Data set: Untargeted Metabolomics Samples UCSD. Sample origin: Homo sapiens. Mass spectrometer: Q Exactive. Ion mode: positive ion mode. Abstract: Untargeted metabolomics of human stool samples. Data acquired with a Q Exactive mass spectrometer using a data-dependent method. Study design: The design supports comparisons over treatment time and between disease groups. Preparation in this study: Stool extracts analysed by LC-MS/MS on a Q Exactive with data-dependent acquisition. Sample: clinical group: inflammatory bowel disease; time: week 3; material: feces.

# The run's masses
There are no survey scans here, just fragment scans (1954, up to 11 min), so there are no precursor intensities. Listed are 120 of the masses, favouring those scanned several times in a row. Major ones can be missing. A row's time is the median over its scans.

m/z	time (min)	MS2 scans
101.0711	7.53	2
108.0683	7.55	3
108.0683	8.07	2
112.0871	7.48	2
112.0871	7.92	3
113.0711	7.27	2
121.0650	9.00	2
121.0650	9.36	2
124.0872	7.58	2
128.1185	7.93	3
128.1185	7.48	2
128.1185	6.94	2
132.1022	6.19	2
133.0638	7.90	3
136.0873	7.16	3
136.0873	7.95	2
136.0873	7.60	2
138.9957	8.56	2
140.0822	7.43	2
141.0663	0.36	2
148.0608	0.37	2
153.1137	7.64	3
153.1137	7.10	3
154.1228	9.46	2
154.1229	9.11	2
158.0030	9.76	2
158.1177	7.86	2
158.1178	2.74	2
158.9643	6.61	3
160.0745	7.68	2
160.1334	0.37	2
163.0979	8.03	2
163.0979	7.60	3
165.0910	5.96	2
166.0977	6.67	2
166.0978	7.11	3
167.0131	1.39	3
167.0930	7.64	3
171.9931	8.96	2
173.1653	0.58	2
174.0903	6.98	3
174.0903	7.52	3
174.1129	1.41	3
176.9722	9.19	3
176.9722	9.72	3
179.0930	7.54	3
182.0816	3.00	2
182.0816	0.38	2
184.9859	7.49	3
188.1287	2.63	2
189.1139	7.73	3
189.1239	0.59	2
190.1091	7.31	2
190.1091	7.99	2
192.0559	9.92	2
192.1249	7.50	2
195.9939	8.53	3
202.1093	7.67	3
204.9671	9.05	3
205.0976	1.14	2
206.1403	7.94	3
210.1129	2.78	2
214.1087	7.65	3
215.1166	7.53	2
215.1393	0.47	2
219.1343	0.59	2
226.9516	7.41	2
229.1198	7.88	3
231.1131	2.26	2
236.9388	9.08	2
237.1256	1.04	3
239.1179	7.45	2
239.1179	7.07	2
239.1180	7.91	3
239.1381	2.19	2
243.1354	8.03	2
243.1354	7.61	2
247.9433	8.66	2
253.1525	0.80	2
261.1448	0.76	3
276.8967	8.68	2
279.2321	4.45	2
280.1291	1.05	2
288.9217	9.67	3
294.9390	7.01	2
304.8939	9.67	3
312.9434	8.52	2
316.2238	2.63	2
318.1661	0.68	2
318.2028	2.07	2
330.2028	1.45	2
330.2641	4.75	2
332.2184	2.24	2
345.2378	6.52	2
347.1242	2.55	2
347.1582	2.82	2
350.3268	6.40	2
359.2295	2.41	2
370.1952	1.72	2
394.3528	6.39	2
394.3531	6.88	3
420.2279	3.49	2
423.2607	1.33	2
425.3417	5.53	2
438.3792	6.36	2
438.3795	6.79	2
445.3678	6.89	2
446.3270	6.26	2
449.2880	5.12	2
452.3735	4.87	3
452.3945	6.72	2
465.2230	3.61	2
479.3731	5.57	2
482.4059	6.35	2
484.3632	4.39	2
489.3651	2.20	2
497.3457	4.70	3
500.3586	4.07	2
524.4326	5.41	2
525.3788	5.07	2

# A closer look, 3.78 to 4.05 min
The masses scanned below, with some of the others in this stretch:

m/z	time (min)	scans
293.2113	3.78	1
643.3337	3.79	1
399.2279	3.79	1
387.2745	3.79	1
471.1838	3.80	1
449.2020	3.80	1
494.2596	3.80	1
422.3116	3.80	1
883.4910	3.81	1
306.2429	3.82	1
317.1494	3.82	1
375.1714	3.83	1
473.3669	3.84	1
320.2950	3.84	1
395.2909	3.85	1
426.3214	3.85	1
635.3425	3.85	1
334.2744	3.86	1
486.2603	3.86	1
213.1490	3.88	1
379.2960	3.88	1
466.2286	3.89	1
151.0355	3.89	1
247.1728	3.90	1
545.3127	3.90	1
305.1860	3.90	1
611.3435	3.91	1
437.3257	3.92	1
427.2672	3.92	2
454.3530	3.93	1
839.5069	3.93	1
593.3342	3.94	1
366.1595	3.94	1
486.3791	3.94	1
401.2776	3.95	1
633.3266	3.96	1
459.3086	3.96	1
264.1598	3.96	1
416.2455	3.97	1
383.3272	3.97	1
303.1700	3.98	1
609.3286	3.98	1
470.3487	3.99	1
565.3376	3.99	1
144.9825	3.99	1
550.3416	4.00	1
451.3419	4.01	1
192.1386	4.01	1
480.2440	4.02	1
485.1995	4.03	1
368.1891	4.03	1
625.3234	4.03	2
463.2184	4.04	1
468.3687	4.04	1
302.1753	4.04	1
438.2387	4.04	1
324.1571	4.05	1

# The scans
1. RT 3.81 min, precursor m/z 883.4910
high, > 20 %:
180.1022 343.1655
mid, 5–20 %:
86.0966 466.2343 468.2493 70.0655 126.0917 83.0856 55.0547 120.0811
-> By mass alone: 126.0917 C7H12NO+, 120.0811 C8H10N+, 86.0966 C5H12N+, 83.0856 C6H11+, 70.0655 C4H8N+, 55.0547 C4H7+. Commonly read as 86.0966 (leucine or isoleucine immonium), though other structures fit. Formula: undetermined. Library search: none.

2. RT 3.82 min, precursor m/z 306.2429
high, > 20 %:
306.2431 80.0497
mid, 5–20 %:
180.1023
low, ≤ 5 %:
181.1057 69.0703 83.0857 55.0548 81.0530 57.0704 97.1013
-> The ion is C19H32NO2+.
Peak formulas, by exact mass: 306.2431 precursor; 180.1023 C10H14NO2+ (loss of C9H18); 83.0857 C6H11+; 80.0497 C5H6N+; 69.0703 C5H9+; 55.0548 C4H7+

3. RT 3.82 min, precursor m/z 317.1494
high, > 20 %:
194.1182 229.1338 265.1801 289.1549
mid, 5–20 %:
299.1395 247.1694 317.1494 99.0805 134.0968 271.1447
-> The ion is C17H21N2O4+. A better scan would help confirm this.
Peak formulas, by exact mass: 317.1494 precursor; 299.1395 C17H19N2O3+ (loss of H2O); 289.1549 C16H21N2O3+ (loss of CO); 271.1447 C16H19N2O2+ (loss of CH2O2); 229.1338 C14H17N2O+ (loss of C3H4O3); 194.1182 C11H16NO2+ (loss of C6H5NO2); 134.0968 C9H12N+ (loss of C8H9NO4); 99.0805 C6H11O+

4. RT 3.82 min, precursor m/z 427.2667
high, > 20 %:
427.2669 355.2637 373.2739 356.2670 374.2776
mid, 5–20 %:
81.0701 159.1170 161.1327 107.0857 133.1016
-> The ion is C21H40NaO7+. Another ion of the same compound would help confirm this.

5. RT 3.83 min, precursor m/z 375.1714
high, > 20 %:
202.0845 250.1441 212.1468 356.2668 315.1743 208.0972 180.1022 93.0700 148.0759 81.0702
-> By mass alone: 93.0700 C7H9+, 81.0702 C6H9+. Formula: undetermined. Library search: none.

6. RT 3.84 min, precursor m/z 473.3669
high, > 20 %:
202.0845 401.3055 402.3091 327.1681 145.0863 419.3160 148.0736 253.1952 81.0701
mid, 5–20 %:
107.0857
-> Best ion formula, uncertain: C26H50NO6+. The selected precursor is its M+1 isotope peak.

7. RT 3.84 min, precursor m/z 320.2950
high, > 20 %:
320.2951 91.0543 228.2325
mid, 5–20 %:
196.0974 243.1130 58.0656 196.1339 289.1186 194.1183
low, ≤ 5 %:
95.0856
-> Ion C21H38NO+, likely [M]+ of C21H38NO; structure open. Class: Benzene and substituted derivatives.
Ranked candidates for C21H38NO [M]+: benzyl-(12-hydroxydodecyl)-dimethylazanium, C[N+](C)(CCCCCCCCCCCCO)Cc1ccccc1 (0.49); benzyl-(2-hydroxydodecyl)-dimethylazanium, CCCCCCCCCCC(O)C[N+](C)(C)Cc1ccccc1 (0.19); benzyl-(11-hydroxydodecyl)-dimethylazanium, CC(O)CCCCCCCCCC[N+](C)(C)Cc1ccccc1 (0.05); other (0.27)
Peak formulas, by exact mass: 320.2951 precursor; 228.2325 C14H30NO+ (loss of C7H8); 95.0856 C7H11+; 91.0543 C7H7+; 58.0656 C3H8N+

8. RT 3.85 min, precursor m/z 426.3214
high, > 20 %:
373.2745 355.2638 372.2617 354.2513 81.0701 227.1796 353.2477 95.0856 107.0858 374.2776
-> Likely cholic acid, CC(CCC(=O)O)C1CCC2C3C(O)CC4CC(O)CCC4(C)C3CC(O)C12C or a close isomer (C24H40O5, [M+NH4]+).
Ranked candidates for C24H40O5 [M+NH4]+: cholic acid, CC(CCC(=O)O)C1CCC2C3C(O)CC4CC(O)CCC4(C)C3CC(O)C12C (0.24); Muricholic acid, CC(CCC(=O)O)C1CCC2C3C(O)C(O)C4CC(O)CCC4(C)C3CCC12C (0.10); CC(CCC(=O)O)C1CCC2C3C(O)CC4CC(O)CCC4(C)C3C(O)CC12C (0.06); CC(CCC(=O)O)C1CC(O)C2C3CCC4CC(O)CCC4(C)C3C(O)CC12C (0.05); CC(CCC(=O)O)C1C(O)CC2C3C(O)CC4CCCCC4(C)C3CC(O)C21C (0.05); other (0.50)
Peak formulas, by exact mass: 373.2745 C24H37O3+ (loss of 2 H2O + NH3); 355.2638 C24H35O2+; 227.1796 C17H23+; 107.0858 C8H11+; 95.0856 C7H11+; 81.0701 C6H9+

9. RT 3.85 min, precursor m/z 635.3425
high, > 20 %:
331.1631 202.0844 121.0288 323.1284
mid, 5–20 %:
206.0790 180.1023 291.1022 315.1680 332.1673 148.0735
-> Ion C33H48N4NaO7+, likely [M+Na]+ of C33H48N4O7; structure open.
Peak formulas, by exact mass: 331.1631 C16H24N2NaO4+; 291.1022 C19H15O3+; 206.0790 C9H13NNaO3+; 202.0844 C10H13NNaO2+; 180.1023 C10H14NO2+; 148.0735 C7H11NNaO+; 121.0288 C7H5O2+

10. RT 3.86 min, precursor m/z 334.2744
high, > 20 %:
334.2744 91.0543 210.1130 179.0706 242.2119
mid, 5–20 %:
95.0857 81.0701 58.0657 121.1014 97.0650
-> Ion C21H36NO2+, likely [M]+ of C21H36NO2; structure open.
Ranked candidates for C21H36NO2 [M]+: C[N+](C)(CCCCCCCCCCCC(=O)O)Cc1ccccc1 (in silico) (0.18); other (0.82)
Peak formulas, by exact mass: 334.2744 precursor; 242.2119 C14H28NO2+ (loss of C7H8); 121.1014 C9H13+; 97.0650 C6H9O+; 95.0857 C7H11+; 91.0543 C7H7+; 81.0701 C6H9+; 58.0657 C3H8N+

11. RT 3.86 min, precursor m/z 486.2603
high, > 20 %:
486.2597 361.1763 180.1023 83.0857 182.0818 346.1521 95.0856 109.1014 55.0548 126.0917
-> Best ion formula, uncertain: C26H36N3O6+.
Peak formulas, by exact mass: 486.2597 precursor; 361.1763 C19H25N2O5+ (loss of C7H11NO); 346.1521 C18H22N2O5+•; 182.0818 C9H12NO3+; 180.1023 C10H14NO2+; 126.0917 C7H12NO+; 109.1014 C8H13+; 95.0856 C7H11+; 83.0857 C6H11+; 55.0548 C4H7+

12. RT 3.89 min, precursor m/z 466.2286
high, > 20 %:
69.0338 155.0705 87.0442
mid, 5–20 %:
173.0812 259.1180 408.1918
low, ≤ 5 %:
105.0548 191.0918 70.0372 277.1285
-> [M+NH4]+ of C20H32O11; best candidate, uncertain: CC(O)CC(=O)OC(C)CC(=O)OC(C)CC(=O)OC(C)CC(=O)OC(C)CC(=O)O. Class: Carboxylic acids and derivatives.
Ranked candidates for C20H32O11 [M+NH4]+: CC(O)CC(=O)OC(C)CC(=O)OC(C)CC(=O)OC(C)CC(=O)OC(C)CC(=O)O (0.67); other (0.33)
Peak formulas, by exact mass: 259.1180 C12H19O6+; 191.0918 C8H15O5+; 173.0812 C8H13O4+; 155.0705 C8H11O3+; 105.0548 C4H9O3+; 87.0442 C4H7O2+; 69.0338 C4H5O+

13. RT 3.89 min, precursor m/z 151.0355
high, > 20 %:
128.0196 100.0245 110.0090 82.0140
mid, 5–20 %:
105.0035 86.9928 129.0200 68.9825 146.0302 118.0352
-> Reads as magnesium adduct ion (MgC5H7N2O2+).

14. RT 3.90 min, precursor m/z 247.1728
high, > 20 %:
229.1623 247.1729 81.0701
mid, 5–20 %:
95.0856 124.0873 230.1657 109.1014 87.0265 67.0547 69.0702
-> Losses from the precursor: H2O to 229.1623. Formula candidates: C13H27O2S+, score 0.92. If right, neutral C13H26O2S, [M+H]+. Under C13H27O2S+: peaks explained: 229.1623 C13H25OS+, 109.1014 C8H13+, 95.0856 C7H11+, 87.0265 C4H7S+, 81.0701 C6H9+, 69.0702 C5H9+, 67.0547 C5H7+. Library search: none.

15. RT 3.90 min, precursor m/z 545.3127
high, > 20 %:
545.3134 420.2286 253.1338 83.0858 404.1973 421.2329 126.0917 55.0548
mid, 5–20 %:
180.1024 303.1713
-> By mass alone: 126.0917 C7H12NO+, 83.0858 C6H11+, 55.0548 C4H7+. Formula candidates: C32H41N4O4+, score 0.10. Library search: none.

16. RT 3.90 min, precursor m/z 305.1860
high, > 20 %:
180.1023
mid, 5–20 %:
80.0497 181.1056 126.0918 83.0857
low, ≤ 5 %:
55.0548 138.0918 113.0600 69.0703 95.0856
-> The ion is C17H25N2O3+. Another ion of the same compound would help confirm this.
Peak formulas, by exact mass: 180.1023 C10H14NO2+ (loss of C7H11NO); 126.0918 C7H12NO+ (loss of C10H13NO2); 83.0857 C6H11+; 80.0497 C5H6N+; 55.0548 C4H7+

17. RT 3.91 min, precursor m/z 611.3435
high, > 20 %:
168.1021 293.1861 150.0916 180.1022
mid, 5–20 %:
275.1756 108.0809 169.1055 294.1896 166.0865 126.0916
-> Best ion formula, uncertain: C33H47N4O7+. Class: Tetrapyrroles and derivatives.
Peak formulas, by exact mass: 293.1861 C16H25N2O3+; 275.1756 C16H23N2O2+; 180.1022 C10H14NO2+; 168.1021 C9H14NO2+; 166.0865 C9H12NO2+; 150.0916 C9H12NO+; 126.0916 C7H12NO+; 108.0809 C7H10N+

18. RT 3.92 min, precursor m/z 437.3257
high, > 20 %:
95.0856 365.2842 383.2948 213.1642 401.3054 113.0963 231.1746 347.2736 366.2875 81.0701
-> Ion C26H45O5+, likely [M+H]+ of C26H44O5; structure open. Class: Steroids and steroid derivatives.
Peak formulas, by exact mass: 401.3054 C26H41O3+ (loss of 2 H2O); 383.2948 C26H39O2+ (loss of 3 H2O); 365.2842 C26H37O+; 347.2736 C26H35+; 231.1746 C16H23O+; 213.1642 C16H21+; 113.0963 C7H13O+; 95.0856 C7H11+; 81.0701 C6H9+

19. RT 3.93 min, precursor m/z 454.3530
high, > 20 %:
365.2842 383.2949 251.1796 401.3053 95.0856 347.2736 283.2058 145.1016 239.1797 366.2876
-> Comes out with scan 18, and together they fit one molecule, C26H44O5, as [M+H]+ there and [M+NH4]+ here. That would make the ion C26H48NO5+.
Peak formulas, by exact mass: 401.3053 C26H41O3+ (loss of 2 H2O + NH3); 383.2949 C26H39O2+; 365.2842 C26H37O+; 239.1797 C18H23+; 145.1016 C11H13+; 95.0856 C7H11+

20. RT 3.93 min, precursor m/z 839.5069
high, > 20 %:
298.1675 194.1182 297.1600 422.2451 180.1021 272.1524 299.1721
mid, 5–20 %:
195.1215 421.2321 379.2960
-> Formula: undetermined. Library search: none.

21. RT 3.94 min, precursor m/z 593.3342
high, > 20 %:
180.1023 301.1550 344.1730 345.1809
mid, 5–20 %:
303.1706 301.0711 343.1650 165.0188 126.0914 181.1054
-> [M+H]+ of C33H44N4O6; best candidate, uncertain: Urobilinogen, CCC1=C(C)C(Cc2[nH]c(Cc3[nH]c(CC4NC(=O)C(C)=C4CC)c(C)c3CCC(=O)O)c(CCC(=O)O)c2C)NC1=O. Class: Tetrapyrroles and derivatives.
Ranked candidates for C33H44N4O6 [M+H]+: Urobilinogen, CCC1=C(C)C(Cc2[nH]c(Cc3[nH]c(CC4NC(=O)C(C)=C4CC)c(C)c3CCC(=O)O)c(CCC(=O)O)c2C)NC1=O (0.53); other (0.47)
Peak formulas, by exact mass: 345.1809 C19H25N2O4+; 344.1730 C19H24N2O4+•; 343.1650 C19H23N2O4+; 303.1706 C17H23N2O3+; 301.1550 C17H21N2O3+; 301.0711 C16H13O6+; 180.1023 C10H14NO2+; 165.0188 C8H5O4+; 126.0914 C7H12NO+

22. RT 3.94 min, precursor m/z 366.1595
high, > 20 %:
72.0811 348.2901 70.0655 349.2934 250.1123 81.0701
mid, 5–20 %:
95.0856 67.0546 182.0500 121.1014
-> By mass alone: 121.1014 C9H13+, 95.0856 C7H11+, 81.0701 C6H9+, 72.0811 C4H10N+, 70.0655 C4H8N+, 67.0546 C5H7+. Commonly read as 70.0655 (proline immonium), though other structures fit. Formula: undetermined. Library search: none.

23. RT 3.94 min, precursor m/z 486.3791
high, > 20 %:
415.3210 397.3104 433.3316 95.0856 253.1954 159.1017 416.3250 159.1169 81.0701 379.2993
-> Best ion formula, uncertain: C27H52NO6+.
Ranked candidates for C27H48O6 [M+NH4]+: CC(CO)CCCC(C)C1C(O)C(O)C2C3CC(O)C4(O)CC(O)CCC4(C)C3CCC12C (0.10); Scymnol, CC(CCC(O)C(CO)CO)C1CCC2C3C(O)CC4CC(O)CCC4(C)C3CC(O)C12C (0.08); other (0.82)
Peak formulas, by exact mass: 433.3316 C27H45O4+ (loss of 2 H2O + NH3); 415.3210 C27H43O3+; 397.3104 C27H41O2+; 253.1954 C19H25+; 159.1169 C12H15+; 159.1017 C8H15O3+; 95.0856 C7H11+; 81.0701 C6H9+

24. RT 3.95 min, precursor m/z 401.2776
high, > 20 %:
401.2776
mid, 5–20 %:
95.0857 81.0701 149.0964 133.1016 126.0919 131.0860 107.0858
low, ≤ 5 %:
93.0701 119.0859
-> Ion C22H38N2NaO3+, likely [M+Na]+ of C22H38N2O3; structure open. Another ion of the same compound would help confirm this.
Peak formulas, by exact mass: 401.2776 precursor; 149.0964 C10H13O+; 133.1016 C10H13+; 131.0860 C10H11+; 126.0919 C7H12NO+; 119.0859 C9H11+; 107.0858 C8H11+; 95.0857 C7H11+; 93.0701 C7H9+; 81.0701 C6H9+

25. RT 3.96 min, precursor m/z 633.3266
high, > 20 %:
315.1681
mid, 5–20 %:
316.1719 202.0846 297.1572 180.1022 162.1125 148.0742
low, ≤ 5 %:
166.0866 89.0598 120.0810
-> Ion C33H46N4NaO7+, likely [M+Na]+ of C33H46N4O7; structure open. Another ion of the same compound would help confirm this.
Peak formulas, by exact mass: 315.1681 C16H24N2NaO3+; 202.0846 C10H13NNaO2+; 180.1022 C10H14NO2+; 166.0866 C9H12NO2+; 162.1125 C7H16NO3+; 148.0742 C7H11NNaO+; 120.0810 C8H10N+

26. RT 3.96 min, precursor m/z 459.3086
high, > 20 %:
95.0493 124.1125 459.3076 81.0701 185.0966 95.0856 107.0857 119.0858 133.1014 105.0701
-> Appears at about the same time as scan 18, and together they fit one molecule, C26H44O5, as [M+H]+ there and [M+Na]+ here. So this ion is probably C26H44NaO5+.
Peak formulas, by exact mass: 459.3076 precursor; 185.0966 C13H13O+; 133.1014 C10H13+; 119.0858 C9H11+; 107.0857 C8H11+; 105.0701 C8H9+; 95.0856 C7H11+; 95.0493 C6H7O+; 81.0701 C6H9+

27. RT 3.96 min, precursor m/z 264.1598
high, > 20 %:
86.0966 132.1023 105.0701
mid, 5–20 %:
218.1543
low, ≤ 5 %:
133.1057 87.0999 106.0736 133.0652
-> Ion C15H22NO3+, likely [M+H]+ of C15H21NO3; structure open.
Peak formulas, by exact mass: 218.1543 C14H20NO+ (loss of CH2O2); 132.1023 C6H14NO2+ (loss of C9H8O); 105.0701 C8H9+ (loss of C7H13NO3); 86.0966 C5H12N+ (loss of C10H10O3)

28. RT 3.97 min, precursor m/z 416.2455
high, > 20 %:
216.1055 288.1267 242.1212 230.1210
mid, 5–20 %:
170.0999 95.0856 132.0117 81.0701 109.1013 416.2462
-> Best ion formula, uncertain: C21H38NO5S+. A better scan would help confirm this.
Peak formulas, by exact mass: 416.2462 precursor; 288.1267 C13H22NO4S+ (loss of C8H16O); 242.1212 C12H20NO2S+ (loss of C9H18O3); 230.1210 C11H20NO2S+ (loss of C10H18O3); 216.1055 C10H18NO2S+; 170.0999 C9H16NS+; 132.0117 C4H6NO2S+; 109.1013 C8H13+; 95.0856 C7H11+; 81.0701 C6H9+

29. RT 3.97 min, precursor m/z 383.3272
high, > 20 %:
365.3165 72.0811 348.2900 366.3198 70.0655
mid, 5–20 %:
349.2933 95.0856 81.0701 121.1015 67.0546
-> Ion C22H43N2O3+, likely [M+H]+ of C22H42N2O3; structure open.
Peak formulas, by exact mass: 365.3165 C22H41N2O2+ (loss of H2O); 348.2900 C22H38NO2+ (loss of H2O + NH3); 121.1015 C9H13+; 95.0856 C7H11+; 81.0701 C6H9+; 72.0811 C4H10N+; 70.0655 C4H8N+; 67.0546 C5H7+

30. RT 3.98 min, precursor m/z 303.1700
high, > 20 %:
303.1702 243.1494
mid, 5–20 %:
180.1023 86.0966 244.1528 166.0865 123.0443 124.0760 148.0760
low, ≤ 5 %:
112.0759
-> The ion is C17H23N2O3+. Class: Tetrapyrroles and derivatives.
Peak formulas, by exact mass: 303.1702 precursor; 243.1494 C15H19N2O+ (loss of C2H4O2); 180.1023 C10H14NO2+ (loss of C7H9NO); 166.0865 C9H12NO2+ (loss of C8H11NO); 148.0760 C9H10NO+ (loss of C8H13NO2); 124.0760 C7H10NO+ (loss of C10H13NO2); 123.0443 C7H7O2+ (loss of C10H16N2O); 112.0759 C6H10NO+ (loss of C11H13NO2); 86.0966 C5H12N+

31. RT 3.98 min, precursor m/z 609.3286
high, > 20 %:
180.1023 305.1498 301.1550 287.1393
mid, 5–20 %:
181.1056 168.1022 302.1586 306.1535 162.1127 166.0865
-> The ion is C33H45N4O7+. Class: Tetrapyrroles and derivatives.
Peak formulas, by exact mass: 305.1498 C16H21N2O4+; 301.1550 C17H21N2O3+; 287.1393 C16H19N2O3+; 180.1023 C10H14NO2+; 168.1022 C9H14NO2+; 166.0865 C9H12NO2+; 162.1127 C7H16NO3+

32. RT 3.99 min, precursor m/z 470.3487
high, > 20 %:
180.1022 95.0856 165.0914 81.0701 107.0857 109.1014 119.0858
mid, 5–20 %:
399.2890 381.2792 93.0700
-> The ion is C26H48NO6+.
Peak formulas, by exact mass: 399.2890 C26H39O3+; 381.2792 C26H37O2+; 180.1022 C10H14NO2+; 165.0914 C10H13O2+; 119.0858 C9H11+; 109.1014 C8H13+; 107.0857 C8H11+; 95.0856 C7H11+; 93.0700 C7H9+; 81.0701 C6H9+

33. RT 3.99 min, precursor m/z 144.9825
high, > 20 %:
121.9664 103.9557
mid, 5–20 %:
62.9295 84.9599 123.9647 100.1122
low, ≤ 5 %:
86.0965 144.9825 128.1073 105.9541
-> Reads as inorganic or metal-containing ion.

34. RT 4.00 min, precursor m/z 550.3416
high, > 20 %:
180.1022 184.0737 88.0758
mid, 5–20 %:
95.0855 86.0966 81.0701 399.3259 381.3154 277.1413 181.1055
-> By mass alone: 95.0855 C7H11+, 88.0758 C4H10NO+, 86.0966 C5H12N+, 81.0701 C6H9+. Formula: undetermined. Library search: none.

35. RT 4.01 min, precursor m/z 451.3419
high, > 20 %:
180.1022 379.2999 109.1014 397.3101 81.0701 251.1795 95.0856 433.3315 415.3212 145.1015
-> Ion C27H47O5+, likely [M+H]+ of C27H46O5; structure open. Class: Steroids and steroid derivatives.
Peak formulas, by exact mass: 433.3315 C27H45O4+ (loss of H2O); 415.3212 C27H43O3+ (loss of 2 H2O); 397.3101 C27H41O2+ (loss of 3 H2O); 379.2999 C27H39O+; 145.1015 C11H13+; 109.1014 C8H13+; 95.0856 C7H11+; 81.0701 C6H9+

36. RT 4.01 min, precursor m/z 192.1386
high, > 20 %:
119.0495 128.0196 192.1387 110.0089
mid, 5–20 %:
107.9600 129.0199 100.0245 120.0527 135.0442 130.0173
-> The ion is C12H18NO+. Some main peaks are unassigned, so the spectrum may be mixed.

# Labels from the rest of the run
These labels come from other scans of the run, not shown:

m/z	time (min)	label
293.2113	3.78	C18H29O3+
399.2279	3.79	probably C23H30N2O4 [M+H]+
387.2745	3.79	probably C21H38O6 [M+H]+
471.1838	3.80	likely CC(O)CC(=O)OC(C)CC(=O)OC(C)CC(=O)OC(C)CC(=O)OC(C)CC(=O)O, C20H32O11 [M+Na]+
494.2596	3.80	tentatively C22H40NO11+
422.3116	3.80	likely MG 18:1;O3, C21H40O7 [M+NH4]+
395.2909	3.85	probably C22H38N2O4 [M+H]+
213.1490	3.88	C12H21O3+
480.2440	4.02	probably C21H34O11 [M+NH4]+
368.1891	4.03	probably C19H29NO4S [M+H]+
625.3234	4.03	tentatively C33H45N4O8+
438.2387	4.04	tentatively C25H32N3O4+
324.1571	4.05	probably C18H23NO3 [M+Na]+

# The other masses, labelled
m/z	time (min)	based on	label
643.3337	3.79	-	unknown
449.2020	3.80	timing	probably [M+H]+ of the molecule that gives 471.1838 (C20H32O11)
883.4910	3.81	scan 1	unknown
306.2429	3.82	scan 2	C19H32NO2+
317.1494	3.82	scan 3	probably C17H21N2O4+
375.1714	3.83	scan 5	unknown
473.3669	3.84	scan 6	perhaps an isotope peak of C26H50NO6+
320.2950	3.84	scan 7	probably C21H38NO [M]+
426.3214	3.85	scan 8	likely cholic acid or an isomer, C24H40O5 [M+NH4]+
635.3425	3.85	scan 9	probably C33H48N4O7 [M+Na]+
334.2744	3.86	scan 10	probably C21H36NO2 [M]+
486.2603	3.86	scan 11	tentatively C26H36N3O6+
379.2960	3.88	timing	probably [M+H]+ of the molecule that gives 401.2776 (C22H38N2O3)
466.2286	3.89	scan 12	tentatively CC(O)CC(=O)OC(C)CC(=O)OC(C)CC(=O)OC(C)CC(=O)OC(C)CC(=O)O, C20H32O11 [M+NH4]+
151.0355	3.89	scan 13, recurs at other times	probably a magnesium adduct ion (perhaps background, or a peak's tail)
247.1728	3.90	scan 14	unknown
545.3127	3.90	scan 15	unknown
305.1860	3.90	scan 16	probably C17H25N2O3+
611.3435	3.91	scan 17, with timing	probably [M+H]+ of the molecule that gives 633.3266 (C33H46N4O7)
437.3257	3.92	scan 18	probably C26H44O5 [M+H]+
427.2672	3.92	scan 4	probably C21H40NaO7+
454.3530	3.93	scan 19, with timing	probably [M+NH4]+ of the molecule that gives 437.3257 (C26H44O5)
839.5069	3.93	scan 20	unknown
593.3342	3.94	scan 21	tentatively Urobilinogen, C33H44N4O6 [M+H]+
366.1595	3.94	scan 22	unknown
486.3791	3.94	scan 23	tentatively C27H52NO6+
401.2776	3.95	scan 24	probably C22H38N2O3 [M+Na]+
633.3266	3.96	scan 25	probably C33H46N4O7 [M+Na]+
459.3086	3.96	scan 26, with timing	probably [M+Na]+ of the molecule that gives 437.3257 (C26H44O5)
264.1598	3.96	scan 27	probably C15H21NO3 [M+H]+
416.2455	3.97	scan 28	tentatively C21H38NO5S+
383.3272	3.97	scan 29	probably C22H42N2O3 [M+H]+
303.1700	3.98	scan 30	C17H23N2O3+
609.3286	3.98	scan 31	C33H45N4O7+
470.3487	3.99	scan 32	C26H48NO6+
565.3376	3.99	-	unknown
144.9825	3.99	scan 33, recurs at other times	probably an inorganic or metal-containing ion (perhaps background, or a peak's tail)
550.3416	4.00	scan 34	unknown
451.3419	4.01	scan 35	probably C27H46O5 [M+H]+
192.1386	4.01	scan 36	probably C12H18NO+ (the spectrum may be mixed)
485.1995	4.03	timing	probably [M+Na]+ of the molecule that gives 480.2440 (C21H34O11)
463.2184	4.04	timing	probably [M+H]+ of the molecule that gives 480.2440 (C21H34O11)
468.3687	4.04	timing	probably [M+NH4]+ of the molecule that gives 451.3419 (C27H46O5)
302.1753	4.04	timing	probably [M+H]+ of the molecule that gives 324.1571 (C18H23NO3)

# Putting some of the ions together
- At 3.80 min, 2 masses probably come from one molecule, likely CC(O)CC(=O)OC(C)CC(=O)OC(C)CC(=O)OC(C)CC(=O)OC(C)CC(=O)O (C20H32O11): 471.1838 [M+Na]+ and 449.2020 [M+H]+.
- At 3.92 min, 3 masses probably come from one molecule, C26H44O5: 437.3257 [M+H]+, 459.3086 [M+Na]+ and 454.3530 [M+NH4]+.
- At 3.95 min, 2 masses probably come from one molecule, C22H38N2O3: 401.2776 [M+Na]+ and 379.2960 [M+H]+.
- At 3.96 min, 2 masses probably come from one molecule, C33H46N4O7: 633.3266 [M+Na]+ and 611.3435 [M+H]+.
- At 4.01 min, 2 masses probably come from one molecule, C27H46O5: 451.3419 [M+H]+ and 468.3687 [M+NH4]+.
- At 4.02 min, 3 masses probably come from one molecule, C21H34O11: 480.2440 [M+NH4]+, 463.2184 [M+H]+ and 485.1995 [M+Na]+.
- At 4.05 min, 2 masses probably come from one molecule, C18H23NO3: 324.1571 [M+Na]+ and 302.1753 [M+H]+.